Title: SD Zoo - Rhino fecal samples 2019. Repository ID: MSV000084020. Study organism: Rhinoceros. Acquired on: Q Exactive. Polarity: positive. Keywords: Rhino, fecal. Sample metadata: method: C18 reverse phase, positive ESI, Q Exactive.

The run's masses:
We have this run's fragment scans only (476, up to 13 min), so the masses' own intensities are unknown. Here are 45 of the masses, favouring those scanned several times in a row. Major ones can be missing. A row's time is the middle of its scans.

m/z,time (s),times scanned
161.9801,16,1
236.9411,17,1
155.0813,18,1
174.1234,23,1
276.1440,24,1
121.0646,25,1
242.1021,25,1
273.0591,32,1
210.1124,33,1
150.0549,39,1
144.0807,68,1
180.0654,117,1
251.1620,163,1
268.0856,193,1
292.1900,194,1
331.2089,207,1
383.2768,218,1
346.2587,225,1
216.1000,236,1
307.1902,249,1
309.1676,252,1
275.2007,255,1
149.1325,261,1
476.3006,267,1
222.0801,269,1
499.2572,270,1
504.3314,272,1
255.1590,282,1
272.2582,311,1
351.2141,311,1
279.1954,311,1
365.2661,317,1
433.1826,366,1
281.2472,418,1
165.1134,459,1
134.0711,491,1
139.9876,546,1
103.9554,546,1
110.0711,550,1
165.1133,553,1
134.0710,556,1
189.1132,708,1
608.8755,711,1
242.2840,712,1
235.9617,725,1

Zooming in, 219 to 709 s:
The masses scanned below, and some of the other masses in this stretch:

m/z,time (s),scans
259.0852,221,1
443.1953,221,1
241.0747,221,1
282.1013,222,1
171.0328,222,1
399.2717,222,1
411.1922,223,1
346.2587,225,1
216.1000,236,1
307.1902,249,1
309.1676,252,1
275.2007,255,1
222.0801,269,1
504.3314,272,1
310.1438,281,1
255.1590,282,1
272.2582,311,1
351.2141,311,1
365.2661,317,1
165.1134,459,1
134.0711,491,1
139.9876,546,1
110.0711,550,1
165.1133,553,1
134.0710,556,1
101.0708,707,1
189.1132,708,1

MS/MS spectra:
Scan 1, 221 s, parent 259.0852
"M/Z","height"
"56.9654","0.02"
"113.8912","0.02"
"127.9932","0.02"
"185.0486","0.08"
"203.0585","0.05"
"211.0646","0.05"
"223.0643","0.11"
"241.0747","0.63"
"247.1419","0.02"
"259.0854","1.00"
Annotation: Reads as metal adduct ion. (p = 0.90)

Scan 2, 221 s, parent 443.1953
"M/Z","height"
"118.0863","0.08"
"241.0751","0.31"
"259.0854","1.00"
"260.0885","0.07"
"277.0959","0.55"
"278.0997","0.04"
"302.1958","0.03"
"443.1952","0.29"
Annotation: By mass alone: 118.0863 C5H12NO2+. Ranked ion formulas (unconfirmed): C19H31N4O6S+, score 0.22.

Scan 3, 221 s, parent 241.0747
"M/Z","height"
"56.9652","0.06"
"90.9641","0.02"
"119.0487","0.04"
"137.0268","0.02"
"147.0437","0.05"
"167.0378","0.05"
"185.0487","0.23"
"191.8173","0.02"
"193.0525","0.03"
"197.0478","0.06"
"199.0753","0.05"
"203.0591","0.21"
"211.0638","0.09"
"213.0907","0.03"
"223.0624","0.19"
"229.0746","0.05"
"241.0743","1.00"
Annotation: Mass differences fit CH2O to 211.0638. By mass alone: 119.0487 C8H7O+.

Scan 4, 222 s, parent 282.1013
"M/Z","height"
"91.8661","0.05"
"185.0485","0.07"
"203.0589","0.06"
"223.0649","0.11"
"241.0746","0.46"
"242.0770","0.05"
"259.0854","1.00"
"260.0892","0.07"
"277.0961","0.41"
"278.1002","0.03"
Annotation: Reads as metal adduct ion. (p = 0.75)

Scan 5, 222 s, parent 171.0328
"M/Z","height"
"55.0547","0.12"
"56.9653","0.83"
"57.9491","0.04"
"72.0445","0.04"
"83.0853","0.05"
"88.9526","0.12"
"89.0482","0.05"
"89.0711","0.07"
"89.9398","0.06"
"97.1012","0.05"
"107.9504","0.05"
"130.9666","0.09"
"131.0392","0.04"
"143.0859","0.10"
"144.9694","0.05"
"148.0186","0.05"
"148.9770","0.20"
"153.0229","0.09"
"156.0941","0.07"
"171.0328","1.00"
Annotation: Mass differences fit H2O to 153.0229. By mass alone: 55.0547 C4H7+.

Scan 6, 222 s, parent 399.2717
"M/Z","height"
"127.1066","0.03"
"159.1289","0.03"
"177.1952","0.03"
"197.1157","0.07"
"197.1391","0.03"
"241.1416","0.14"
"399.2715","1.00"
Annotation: Best ion formula, uncertain: C20H40NaO6+. This scan alone may not settle the call. (p = 0.83).
Assigned peaks: 399.2715 C20H40NaO6+ precursor; 241.1416 C11H22NaO4+ (C9H18O2 lost); 197.1157 C9H18NaO3+

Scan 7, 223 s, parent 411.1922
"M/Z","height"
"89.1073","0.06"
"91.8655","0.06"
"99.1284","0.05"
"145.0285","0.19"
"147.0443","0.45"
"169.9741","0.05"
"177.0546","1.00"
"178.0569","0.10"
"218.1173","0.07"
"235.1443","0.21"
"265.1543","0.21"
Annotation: [M+H]+ of C23H26N2O5, probably COc1cc(C=CC(=O)NCCCCNC(=O)C=Cc2ccc(O)cc2)ccc1O. (p = 0.71). Likely class: Cinnamic acids and derivatives.
Structure candidates for C23H26N2O5 [M+H]+, most likely first: COc1cc(C=CC(=O)NCCCCNC(=O)C=Cc2ccc(O)cc2)ccc1O, p=71%; Coumaroyl feruloylputrescine, COc1cc(C=CC(=O)N(CCCCN)C(=O)C=Cc2ccc(O)cc2)ccc1O, p=4%; something else, p=25%
Assigned peaks: 265.1543 C14H21N2O3+ (C9H6O2 lost); 235.1443 C13H19N2O2+ (C10H8O3 lost); 218.1173 C13H16NO2+ (C10H11NO3 lost); 177.0546 C10H9O3+ feruloyl acylium; 147.0443 C9H7O2+ coumaroyl acylium; 145.0285 C9H5O2+; 89.1073 C4H13N2+

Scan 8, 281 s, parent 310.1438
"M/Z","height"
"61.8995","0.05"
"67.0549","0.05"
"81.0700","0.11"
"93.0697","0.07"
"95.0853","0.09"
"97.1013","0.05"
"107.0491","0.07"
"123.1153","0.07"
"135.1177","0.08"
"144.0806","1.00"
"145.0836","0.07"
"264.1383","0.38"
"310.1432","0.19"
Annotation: Ion C19H20NO3+, likely [M+H]+ of C19H19NO3; structure open. (p = 0.89).
Assigned peaks: 310.1432 C19H20NO3+ precursor; 264.1383 C18H18NO+ (CH2O2 lost); 144.0806 C10H10N+ (C9H10O3 lost); 135.1177 C10H15+ (C9H5NO3 lost); 107.0491 C7H7O+; 97.1013 C7H13+; 95.0853 C7H11+; 93.0697 C7H9+; 81.0700 C6H9+; 67.0549 C5H7+

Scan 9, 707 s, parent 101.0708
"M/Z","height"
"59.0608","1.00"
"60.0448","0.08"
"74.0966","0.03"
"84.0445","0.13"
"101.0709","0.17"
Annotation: Ion C4H9N2O+, likely [M+H]+ of C4H8N2O; structure open. (p = 0.82). Likely class: Carboxylic acids and derivatives.
Structure candidates for C4H8N2O [M+H]+, most likely first: N-(1-aminoethylidene)acetamide, CC(=O)N=C(C)N, p=20%; N-(methyliminomethyl)acetamide, CN=CNC(C)=O, p=5%; something else, p=75%
Assigned peaks: 101.0709 C4H9N2O+ precursor; 84.0445 C4H6NO+ (NH3 lost); 60.0448 C2H6NO+ (C2H3N lost); 59.0608 C2H7N2+ (C2H2O lost)

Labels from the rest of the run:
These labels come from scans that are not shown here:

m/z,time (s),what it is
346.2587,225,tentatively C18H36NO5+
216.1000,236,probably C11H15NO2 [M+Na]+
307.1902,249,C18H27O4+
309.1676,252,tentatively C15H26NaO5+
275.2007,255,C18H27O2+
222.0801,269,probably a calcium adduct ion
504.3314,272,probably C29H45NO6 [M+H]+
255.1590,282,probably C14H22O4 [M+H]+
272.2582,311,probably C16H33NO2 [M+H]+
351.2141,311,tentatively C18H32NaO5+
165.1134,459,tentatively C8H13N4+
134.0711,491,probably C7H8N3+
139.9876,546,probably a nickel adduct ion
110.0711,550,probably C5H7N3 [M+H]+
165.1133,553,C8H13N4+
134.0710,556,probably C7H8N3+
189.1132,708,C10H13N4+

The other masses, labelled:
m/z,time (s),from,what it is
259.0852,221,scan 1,probably a metal adduct ion
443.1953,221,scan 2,unknown
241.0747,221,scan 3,unknown
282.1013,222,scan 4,probably a metal adduct ion
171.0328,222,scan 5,unknown
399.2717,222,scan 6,tentatively C20H40NaO6+
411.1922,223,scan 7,"likely COc1cc(C=CC(=O)NCCCCNC(=O)C=Cc2ccc(O)cc2)ccc1O, C23H26N2O5 [M+H]+"
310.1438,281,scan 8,probably C19H19NO3 [M+H]+
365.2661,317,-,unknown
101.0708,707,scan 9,probably C4H8N2O [M+H]+